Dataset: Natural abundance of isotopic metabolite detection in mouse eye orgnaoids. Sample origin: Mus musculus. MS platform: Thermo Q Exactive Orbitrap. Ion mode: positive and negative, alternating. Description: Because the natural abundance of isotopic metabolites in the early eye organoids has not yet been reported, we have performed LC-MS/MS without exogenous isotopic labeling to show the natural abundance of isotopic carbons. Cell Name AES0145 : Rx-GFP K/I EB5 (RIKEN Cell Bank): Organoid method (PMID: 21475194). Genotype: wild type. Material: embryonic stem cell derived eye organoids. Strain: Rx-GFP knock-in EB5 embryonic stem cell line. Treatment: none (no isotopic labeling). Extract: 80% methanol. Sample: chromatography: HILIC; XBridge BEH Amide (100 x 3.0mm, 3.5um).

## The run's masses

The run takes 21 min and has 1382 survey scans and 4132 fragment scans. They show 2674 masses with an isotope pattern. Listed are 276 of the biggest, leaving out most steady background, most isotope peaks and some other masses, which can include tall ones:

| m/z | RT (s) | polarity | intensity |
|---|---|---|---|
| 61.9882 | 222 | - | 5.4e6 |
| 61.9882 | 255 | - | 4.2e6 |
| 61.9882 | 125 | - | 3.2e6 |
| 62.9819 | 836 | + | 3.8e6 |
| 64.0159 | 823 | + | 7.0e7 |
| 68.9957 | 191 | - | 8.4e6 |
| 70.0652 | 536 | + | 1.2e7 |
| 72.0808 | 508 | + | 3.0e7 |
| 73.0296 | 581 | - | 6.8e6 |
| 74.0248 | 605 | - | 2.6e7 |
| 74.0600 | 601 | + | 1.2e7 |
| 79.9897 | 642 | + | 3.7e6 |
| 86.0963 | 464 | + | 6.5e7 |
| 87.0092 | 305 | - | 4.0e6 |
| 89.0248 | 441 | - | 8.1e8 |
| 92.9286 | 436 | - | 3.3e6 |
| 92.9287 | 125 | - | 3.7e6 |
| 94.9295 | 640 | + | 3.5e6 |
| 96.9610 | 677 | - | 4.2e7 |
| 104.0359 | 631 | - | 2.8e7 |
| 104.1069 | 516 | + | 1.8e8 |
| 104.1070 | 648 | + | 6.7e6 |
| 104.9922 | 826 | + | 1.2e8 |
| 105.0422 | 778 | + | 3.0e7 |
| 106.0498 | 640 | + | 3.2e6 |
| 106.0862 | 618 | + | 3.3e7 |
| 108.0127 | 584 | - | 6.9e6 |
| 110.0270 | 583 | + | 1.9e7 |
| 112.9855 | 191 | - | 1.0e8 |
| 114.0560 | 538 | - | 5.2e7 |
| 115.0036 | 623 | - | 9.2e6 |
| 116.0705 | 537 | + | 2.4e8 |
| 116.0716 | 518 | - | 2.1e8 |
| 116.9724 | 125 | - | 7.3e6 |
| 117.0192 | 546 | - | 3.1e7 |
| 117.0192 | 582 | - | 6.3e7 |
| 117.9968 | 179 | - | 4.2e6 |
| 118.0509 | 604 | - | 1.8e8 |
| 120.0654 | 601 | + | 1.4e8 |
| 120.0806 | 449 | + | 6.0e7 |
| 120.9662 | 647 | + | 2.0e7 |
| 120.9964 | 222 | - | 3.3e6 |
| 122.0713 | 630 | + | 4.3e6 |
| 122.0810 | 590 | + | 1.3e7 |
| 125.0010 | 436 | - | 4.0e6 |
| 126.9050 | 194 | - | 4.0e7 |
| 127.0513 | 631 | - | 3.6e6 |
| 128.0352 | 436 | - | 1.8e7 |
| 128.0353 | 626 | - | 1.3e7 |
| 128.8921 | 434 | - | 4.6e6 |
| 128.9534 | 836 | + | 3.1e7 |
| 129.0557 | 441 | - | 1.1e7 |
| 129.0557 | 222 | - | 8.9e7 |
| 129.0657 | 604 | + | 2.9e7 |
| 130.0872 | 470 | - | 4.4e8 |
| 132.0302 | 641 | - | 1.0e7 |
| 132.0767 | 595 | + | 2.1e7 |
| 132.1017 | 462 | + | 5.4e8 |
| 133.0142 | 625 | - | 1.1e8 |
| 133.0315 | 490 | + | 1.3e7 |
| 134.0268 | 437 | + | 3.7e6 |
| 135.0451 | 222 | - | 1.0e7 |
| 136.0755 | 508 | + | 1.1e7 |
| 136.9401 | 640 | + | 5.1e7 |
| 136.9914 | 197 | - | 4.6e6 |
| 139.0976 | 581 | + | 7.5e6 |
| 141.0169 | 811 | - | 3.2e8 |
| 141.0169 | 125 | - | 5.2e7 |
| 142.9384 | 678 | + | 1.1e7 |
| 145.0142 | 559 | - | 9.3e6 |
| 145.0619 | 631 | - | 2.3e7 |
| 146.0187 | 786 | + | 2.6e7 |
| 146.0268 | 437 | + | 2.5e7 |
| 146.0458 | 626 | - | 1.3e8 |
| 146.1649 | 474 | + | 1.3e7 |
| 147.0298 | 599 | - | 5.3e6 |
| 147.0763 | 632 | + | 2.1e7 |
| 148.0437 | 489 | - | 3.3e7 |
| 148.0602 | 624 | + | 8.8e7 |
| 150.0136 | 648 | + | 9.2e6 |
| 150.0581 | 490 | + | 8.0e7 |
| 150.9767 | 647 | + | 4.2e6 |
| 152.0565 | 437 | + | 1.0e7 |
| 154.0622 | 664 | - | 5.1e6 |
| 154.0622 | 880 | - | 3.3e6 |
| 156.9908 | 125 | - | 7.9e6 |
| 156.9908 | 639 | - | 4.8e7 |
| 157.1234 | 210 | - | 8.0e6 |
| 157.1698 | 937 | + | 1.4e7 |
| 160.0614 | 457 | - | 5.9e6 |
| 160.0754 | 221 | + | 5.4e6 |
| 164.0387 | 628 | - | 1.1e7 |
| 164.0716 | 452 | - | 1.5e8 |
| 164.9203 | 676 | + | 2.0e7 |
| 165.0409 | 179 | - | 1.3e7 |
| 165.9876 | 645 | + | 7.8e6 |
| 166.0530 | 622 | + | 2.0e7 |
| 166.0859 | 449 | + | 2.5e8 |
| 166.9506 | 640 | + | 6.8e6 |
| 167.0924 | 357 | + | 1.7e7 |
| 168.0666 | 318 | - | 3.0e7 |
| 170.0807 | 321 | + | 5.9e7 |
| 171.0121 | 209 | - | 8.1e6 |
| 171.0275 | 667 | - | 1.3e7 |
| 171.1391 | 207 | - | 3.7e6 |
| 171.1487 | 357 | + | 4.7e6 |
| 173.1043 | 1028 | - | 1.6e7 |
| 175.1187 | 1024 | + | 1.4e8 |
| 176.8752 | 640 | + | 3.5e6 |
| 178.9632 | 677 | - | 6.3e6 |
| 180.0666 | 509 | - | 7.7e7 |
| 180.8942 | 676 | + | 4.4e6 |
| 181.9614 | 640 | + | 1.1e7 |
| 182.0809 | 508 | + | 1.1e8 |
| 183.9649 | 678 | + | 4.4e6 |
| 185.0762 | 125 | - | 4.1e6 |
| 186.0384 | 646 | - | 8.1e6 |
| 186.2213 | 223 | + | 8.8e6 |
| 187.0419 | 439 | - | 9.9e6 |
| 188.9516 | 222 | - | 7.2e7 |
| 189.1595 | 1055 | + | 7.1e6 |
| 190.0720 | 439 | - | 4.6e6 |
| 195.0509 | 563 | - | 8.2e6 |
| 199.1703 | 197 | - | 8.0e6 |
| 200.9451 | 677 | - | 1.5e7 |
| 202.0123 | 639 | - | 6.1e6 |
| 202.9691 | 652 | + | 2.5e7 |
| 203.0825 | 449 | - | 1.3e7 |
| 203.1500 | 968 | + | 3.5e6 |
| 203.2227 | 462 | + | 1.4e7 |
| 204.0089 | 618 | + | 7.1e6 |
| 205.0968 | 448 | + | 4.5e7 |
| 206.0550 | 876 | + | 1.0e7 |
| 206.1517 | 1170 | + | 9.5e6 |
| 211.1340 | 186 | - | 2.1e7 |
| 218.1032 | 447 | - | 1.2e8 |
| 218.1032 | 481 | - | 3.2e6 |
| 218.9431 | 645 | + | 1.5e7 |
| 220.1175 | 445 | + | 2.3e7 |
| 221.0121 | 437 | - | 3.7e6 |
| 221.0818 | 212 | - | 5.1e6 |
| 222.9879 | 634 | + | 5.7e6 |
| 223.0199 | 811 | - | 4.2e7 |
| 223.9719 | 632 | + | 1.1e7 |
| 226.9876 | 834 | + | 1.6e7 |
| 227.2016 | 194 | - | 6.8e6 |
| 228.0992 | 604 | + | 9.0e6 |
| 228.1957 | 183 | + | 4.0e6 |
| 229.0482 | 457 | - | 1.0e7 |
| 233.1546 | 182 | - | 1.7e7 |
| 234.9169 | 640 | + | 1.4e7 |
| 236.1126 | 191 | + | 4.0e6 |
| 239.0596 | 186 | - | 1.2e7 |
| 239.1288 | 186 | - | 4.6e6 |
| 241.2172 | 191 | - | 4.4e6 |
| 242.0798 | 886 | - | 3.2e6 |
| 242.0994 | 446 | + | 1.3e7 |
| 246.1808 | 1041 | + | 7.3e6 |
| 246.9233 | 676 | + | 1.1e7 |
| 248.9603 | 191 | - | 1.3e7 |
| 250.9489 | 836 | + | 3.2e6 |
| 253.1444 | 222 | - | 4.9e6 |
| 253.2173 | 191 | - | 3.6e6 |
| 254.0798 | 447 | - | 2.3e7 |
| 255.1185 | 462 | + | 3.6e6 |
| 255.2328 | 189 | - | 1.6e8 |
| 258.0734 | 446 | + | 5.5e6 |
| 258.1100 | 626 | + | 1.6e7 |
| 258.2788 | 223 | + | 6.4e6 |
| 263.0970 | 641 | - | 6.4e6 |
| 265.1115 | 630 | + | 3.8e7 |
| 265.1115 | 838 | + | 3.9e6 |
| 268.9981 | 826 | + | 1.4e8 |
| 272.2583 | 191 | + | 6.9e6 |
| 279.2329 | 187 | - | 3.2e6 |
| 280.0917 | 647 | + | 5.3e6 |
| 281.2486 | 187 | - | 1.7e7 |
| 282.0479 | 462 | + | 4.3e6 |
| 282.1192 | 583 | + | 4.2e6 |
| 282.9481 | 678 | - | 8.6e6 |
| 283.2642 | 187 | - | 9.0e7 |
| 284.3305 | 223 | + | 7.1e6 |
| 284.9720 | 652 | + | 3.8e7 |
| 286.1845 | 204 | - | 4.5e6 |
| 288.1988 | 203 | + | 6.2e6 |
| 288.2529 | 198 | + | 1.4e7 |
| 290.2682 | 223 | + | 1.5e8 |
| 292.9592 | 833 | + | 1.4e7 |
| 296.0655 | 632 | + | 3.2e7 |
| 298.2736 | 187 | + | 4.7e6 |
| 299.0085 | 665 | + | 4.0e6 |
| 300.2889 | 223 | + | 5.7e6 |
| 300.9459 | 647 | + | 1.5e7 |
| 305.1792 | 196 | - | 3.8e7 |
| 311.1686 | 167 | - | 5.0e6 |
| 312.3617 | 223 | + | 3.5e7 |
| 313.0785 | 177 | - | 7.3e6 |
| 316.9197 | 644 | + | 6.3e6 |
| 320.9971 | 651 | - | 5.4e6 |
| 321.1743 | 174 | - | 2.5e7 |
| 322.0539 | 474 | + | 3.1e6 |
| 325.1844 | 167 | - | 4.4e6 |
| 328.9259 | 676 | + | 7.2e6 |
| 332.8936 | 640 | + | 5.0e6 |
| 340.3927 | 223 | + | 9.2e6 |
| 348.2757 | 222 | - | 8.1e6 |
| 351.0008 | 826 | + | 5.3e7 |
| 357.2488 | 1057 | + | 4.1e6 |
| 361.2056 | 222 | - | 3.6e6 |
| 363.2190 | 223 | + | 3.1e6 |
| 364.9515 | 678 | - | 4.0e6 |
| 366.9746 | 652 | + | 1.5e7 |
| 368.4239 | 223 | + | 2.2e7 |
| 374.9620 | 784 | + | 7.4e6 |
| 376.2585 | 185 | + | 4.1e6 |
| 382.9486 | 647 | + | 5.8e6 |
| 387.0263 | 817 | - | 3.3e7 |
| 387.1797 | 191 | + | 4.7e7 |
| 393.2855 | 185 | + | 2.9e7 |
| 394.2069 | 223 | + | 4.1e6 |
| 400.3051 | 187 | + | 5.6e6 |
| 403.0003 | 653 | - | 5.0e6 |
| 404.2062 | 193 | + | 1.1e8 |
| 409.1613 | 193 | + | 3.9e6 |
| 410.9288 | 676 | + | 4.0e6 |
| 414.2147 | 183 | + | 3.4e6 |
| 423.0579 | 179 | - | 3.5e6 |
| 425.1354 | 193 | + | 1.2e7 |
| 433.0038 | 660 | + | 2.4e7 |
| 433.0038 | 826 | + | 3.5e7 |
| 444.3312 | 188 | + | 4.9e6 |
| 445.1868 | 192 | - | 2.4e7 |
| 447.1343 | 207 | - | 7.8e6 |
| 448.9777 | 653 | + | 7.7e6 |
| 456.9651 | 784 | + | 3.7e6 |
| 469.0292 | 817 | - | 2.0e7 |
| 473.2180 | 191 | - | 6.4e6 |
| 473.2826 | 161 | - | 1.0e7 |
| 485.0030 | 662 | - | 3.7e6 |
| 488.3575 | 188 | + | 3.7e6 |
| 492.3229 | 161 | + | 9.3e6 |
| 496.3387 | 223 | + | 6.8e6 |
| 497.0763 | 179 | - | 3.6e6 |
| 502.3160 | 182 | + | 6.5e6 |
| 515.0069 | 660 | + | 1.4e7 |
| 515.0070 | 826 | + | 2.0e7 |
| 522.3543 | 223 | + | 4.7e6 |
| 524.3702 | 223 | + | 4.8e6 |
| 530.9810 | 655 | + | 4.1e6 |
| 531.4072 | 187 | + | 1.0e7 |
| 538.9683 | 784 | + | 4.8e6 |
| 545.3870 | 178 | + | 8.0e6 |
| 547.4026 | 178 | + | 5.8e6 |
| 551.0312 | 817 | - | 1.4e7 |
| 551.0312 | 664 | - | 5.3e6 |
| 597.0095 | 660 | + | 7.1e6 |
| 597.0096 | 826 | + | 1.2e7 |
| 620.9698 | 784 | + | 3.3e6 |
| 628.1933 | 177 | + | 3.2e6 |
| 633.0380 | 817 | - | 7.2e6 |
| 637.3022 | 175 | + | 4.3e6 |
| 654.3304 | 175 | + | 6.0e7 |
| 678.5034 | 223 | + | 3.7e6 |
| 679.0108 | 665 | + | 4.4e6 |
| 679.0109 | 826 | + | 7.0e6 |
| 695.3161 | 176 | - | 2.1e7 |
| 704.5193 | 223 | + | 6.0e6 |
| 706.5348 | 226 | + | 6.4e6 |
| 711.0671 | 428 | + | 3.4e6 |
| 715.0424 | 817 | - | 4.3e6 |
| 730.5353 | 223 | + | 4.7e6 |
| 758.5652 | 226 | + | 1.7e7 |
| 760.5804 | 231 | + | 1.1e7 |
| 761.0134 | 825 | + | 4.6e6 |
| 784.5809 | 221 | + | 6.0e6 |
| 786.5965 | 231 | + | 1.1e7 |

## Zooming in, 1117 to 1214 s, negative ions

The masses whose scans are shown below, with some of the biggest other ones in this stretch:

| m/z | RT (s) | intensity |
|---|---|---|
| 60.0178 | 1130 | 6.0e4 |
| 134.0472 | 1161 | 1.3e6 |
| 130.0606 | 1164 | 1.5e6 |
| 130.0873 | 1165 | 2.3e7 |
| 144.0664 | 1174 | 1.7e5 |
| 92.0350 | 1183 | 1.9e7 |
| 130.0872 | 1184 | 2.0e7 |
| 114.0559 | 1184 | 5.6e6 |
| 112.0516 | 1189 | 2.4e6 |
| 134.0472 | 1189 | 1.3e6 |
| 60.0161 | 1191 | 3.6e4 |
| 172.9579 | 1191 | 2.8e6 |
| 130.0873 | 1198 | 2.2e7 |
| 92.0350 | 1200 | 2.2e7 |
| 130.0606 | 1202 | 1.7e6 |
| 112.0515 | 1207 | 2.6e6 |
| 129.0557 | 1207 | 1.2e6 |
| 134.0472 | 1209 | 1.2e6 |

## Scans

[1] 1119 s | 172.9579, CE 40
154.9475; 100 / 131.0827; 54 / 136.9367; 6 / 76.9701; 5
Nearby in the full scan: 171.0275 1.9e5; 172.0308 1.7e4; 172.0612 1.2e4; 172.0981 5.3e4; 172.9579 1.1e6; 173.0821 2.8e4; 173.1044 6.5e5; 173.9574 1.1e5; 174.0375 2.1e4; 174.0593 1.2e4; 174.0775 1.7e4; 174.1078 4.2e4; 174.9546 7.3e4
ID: Likely inorganic or metal-containing ion.

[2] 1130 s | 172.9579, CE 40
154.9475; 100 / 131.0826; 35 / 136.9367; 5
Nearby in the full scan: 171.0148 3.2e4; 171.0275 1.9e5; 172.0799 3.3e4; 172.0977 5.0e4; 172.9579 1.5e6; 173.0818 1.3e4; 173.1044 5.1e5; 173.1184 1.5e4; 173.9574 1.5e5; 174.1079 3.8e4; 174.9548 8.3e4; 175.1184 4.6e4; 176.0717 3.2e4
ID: Likely inorganic or metal-containing ion.

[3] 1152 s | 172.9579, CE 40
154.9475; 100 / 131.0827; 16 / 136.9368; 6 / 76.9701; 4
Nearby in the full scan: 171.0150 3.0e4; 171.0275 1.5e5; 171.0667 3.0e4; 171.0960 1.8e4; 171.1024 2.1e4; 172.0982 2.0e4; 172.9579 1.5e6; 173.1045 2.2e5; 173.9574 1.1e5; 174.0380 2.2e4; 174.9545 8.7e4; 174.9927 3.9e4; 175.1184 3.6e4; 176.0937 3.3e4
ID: Likely inorganic or metal-containing ion. This scan alone may not settle the call.

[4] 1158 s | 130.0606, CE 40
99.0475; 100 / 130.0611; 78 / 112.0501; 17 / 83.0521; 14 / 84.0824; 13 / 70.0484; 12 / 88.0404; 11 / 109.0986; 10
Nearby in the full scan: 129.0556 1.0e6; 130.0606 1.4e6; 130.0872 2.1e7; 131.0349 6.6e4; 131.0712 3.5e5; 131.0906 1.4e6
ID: Small ions: 88.0404 C3H6NO2-. No confident formula. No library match. The spectrum may be mixed.

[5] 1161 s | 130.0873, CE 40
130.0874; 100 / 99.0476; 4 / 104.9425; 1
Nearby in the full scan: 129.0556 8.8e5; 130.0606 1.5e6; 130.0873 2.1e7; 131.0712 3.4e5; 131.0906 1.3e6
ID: Ion formula C6H12NO2-; adduct and structure open. This scan alone may not settle the call.

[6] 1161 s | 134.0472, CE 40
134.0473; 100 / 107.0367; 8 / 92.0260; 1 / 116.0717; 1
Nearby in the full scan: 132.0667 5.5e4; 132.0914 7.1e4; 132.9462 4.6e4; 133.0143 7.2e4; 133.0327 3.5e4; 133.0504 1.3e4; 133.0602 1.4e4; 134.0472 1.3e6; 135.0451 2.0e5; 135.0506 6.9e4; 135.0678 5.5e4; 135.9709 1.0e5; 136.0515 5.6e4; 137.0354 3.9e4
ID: Ion formula C5H4N5-; adduct and structure open.
Peak formulas, by exact mass:
  134.0473 precursor
  107.0367 C4H3N4- (HCN lost)
  92.0260 C4H2N3- (CH2N2 lost)

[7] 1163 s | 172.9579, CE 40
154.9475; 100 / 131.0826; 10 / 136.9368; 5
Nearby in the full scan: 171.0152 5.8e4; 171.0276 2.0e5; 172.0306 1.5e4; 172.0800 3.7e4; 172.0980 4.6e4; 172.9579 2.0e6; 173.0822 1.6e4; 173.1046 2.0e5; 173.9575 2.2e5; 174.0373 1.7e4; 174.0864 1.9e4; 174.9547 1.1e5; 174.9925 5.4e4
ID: Likely inorganic or metal-containing ion. This scan alone may not settle the call.

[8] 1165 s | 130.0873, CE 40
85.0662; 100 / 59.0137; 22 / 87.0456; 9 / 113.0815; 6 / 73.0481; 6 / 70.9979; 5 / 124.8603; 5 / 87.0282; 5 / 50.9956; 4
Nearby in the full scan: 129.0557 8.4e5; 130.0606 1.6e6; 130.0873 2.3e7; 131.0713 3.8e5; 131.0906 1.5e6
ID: Ion formula C6H12NO2-; adduct and structure open.
Peak formulas, by exact mass:
  87.0456 C4H7O2- (C2H5N lost)
  85.0662 C5H9O- (CH3NO lost)
  59.0137 C2H3O2- (C4H9N lost)

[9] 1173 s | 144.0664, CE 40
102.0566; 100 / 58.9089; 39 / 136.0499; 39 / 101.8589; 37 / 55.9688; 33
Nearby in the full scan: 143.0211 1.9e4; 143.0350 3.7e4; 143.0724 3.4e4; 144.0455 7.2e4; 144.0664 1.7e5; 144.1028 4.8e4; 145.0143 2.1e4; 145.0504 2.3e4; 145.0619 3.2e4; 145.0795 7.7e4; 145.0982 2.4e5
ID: C6H10NO3-; most likely C6H11NO3 as [M-H]-. No structure assigned. Some main peaks are unassigned, so the spectrum may be mixed. The spectrum may be mixed.

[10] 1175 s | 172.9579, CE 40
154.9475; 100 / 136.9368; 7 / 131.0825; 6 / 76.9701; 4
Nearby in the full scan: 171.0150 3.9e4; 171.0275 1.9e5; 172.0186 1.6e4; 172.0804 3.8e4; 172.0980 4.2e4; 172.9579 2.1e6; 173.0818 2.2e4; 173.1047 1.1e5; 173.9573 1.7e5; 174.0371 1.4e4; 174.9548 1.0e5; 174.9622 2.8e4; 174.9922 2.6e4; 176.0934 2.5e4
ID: Likely inorganic or metal-containing ion. This scan alone may not settle the call.

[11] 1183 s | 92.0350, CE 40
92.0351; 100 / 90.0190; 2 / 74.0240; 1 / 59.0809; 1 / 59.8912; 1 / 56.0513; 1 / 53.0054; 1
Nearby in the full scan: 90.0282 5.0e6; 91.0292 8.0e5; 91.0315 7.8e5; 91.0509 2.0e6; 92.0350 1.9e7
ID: Best ion formula, uncertain: C2H6NO3-. Another ion of the same compound would help confirm this.

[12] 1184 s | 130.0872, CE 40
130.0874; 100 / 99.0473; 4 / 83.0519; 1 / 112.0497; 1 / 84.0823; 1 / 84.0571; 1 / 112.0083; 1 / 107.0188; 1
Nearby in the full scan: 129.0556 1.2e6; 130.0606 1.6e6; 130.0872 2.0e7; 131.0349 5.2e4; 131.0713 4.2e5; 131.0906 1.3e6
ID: Ion formula C6H12NO2-; adduct and structure open.

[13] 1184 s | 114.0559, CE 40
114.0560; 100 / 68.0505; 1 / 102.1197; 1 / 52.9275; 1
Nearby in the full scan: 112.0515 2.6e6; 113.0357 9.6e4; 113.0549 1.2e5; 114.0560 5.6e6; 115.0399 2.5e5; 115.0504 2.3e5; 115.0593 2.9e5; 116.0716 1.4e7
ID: Ion formula C5H8NO2-; adduct and structure open.

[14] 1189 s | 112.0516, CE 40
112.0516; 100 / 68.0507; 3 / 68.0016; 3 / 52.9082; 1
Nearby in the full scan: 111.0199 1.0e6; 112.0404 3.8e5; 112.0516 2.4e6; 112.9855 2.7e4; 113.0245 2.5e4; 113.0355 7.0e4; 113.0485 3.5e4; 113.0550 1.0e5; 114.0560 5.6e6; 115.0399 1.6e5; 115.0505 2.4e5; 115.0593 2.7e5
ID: C4H6N3O-; most likely C4H7N3O as [M-H]-. No structure assigned.

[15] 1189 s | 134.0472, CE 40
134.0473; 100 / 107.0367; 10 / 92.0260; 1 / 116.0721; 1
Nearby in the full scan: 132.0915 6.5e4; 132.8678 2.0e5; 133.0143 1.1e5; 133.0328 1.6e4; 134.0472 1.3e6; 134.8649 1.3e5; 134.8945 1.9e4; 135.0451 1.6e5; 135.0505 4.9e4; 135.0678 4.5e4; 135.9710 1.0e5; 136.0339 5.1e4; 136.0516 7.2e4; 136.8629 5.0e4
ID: Ion formula C5H4N5-; adduct and structure open.
Peak formulas, by exact mass:
  134.0473 precursor
  107.0367 C4H3N4- (HCN lost)
  92.0260 C4H2N3- (CH2N2 lost)

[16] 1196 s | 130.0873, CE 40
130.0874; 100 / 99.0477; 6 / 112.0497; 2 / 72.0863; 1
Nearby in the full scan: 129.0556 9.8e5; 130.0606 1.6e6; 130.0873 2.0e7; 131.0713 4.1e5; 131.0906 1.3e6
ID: Best ion formula, uncertain: C6H12NO2-.

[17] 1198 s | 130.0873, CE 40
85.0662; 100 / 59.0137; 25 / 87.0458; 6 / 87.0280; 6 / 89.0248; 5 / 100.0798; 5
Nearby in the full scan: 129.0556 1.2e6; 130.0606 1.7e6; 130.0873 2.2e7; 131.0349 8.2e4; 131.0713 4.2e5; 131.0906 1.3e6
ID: Ion formula C6H12NO2-; adduct and structure open.
Peak formulas, by exact mass:
  87.0458 C4H7O2- (C2H5N lost)
  85.0662 C5H9O- (CH3NO lost)
  59.0137 C2H3O2- (C4H9N lost)

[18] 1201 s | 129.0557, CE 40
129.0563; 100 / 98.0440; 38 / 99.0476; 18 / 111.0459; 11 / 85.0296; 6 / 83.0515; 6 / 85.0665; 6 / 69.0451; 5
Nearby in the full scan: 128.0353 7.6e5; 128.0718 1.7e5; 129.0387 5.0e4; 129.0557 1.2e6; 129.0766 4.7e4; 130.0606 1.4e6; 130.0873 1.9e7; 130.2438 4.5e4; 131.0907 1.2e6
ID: Mass differences fit H2O to 111.0459, CO2 to 85.0665. Small ions: 85.0296 C4H5O2-. No confident formula. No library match.

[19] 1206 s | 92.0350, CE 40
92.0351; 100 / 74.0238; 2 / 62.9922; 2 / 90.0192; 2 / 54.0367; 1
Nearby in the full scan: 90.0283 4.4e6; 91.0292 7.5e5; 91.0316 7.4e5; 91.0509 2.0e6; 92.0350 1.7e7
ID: Best ion formula, uncertain: C2H6NO3-. Another ion of the same compound would help confirm this.

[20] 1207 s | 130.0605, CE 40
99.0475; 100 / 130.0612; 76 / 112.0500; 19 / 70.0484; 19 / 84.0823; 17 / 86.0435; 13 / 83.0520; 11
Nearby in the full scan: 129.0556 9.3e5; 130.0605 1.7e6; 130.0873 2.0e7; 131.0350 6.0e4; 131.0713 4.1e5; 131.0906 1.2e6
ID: No confident formula. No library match. The spectrum may be mixed.

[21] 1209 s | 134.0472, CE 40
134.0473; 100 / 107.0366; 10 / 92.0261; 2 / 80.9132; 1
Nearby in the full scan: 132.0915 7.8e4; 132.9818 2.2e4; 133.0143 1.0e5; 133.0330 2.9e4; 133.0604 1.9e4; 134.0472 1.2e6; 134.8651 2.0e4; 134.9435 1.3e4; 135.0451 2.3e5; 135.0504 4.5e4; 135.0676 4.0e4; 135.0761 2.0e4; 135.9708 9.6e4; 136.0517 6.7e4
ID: Ion formula C5H4N5-; adduct and structure open.
Peak formulas, by exact mass:
  134.0473 precursor
  107.0366 C4H3N4- (HCN lost)
  92.0261 C4H2N3- (CH2N2 lost)

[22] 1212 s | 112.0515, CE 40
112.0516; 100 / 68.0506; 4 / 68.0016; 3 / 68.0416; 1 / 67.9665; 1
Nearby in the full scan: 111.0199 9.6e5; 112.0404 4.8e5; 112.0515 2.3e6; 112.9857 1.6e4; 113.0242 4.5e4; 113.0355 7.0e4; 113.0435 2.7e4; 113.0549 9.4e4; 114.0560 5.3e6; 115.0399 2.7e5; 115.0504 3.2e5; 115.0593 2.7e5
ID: C4H6N3O-; most likely C4H7N3O as [M-H]-. No structure assigned.

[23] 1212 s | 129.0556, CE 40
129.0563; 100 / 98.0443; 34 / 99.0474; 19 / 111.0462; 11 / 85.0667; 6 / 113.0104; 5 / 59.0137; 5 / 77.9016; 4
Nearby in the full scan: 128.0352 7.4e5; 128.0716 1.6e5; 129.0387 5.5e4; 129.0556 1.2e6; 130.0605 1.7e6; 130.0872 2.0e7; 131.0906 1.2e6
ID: Mass differences fit H2O to 111.0462, CO2 to 85.0667. Small ions: 59.0137 C2H3O2-. No confident formula. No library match.

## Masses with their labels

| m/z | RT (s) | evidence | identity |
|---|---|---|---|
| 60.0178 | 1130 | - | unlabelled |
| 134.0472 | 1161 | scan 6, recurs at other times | C5H4N5- (perhaps background, or a peak's tail) |
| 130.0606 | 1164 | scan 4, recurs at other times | unlabelled (perhaps background, or a peak's tail) |
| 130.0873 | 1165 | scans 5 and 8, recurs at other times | probably C6H12NO2- (perhaps background, or a peak's tail) |
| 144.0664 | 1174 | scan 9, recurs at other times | probably C6H11NO3 [M-H]- (the spectrum may be mixed) (perhaps background, or a peak's tail) |
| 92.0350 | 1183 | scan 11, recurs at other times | tentatively C2H6NO3- (perhaps background, or a peak's tail) |
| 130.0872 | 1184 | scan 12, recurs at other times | probably C6H12NO2- (perhaps background, or a peak's tail) |
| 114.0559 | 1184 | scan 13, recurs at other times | probably C5H8NO2- (perhaps background, or a peak's tail) |
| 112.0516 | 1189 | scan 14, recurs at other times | probably C4H7N3O [M-H]- (perhaps background, or a peak's tail) |
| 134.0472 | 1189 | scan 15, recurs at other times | C5H4N5- (perhaps background, or a peak's tail) |
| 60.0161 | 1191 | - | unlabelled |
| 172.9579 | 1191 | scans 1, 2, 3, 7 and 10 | probably an inorganic or metal-containing ion |
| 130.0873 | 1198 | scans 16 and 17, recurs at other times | tentatively C6H12NO2- (perhaps background, or a peak's tail) |
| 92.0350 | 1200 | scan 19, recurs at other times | tentatively C2H6NO3- (perhaps background, or a peak's tail) |
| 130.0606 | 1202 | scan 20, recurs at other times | unlabelled (perhaps background, or a peak's tail) |
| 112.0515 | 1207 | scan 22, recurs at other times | probably C4H7N3O [M-H]- (perhaps background, or a peak's tail) |
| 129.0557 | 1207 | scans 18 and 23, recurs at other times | unlabelled (perhaps background, or a peak's tail) |
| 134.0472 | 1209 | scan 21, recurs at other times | C5H4N5- (perhaps background, or a peak's tail) |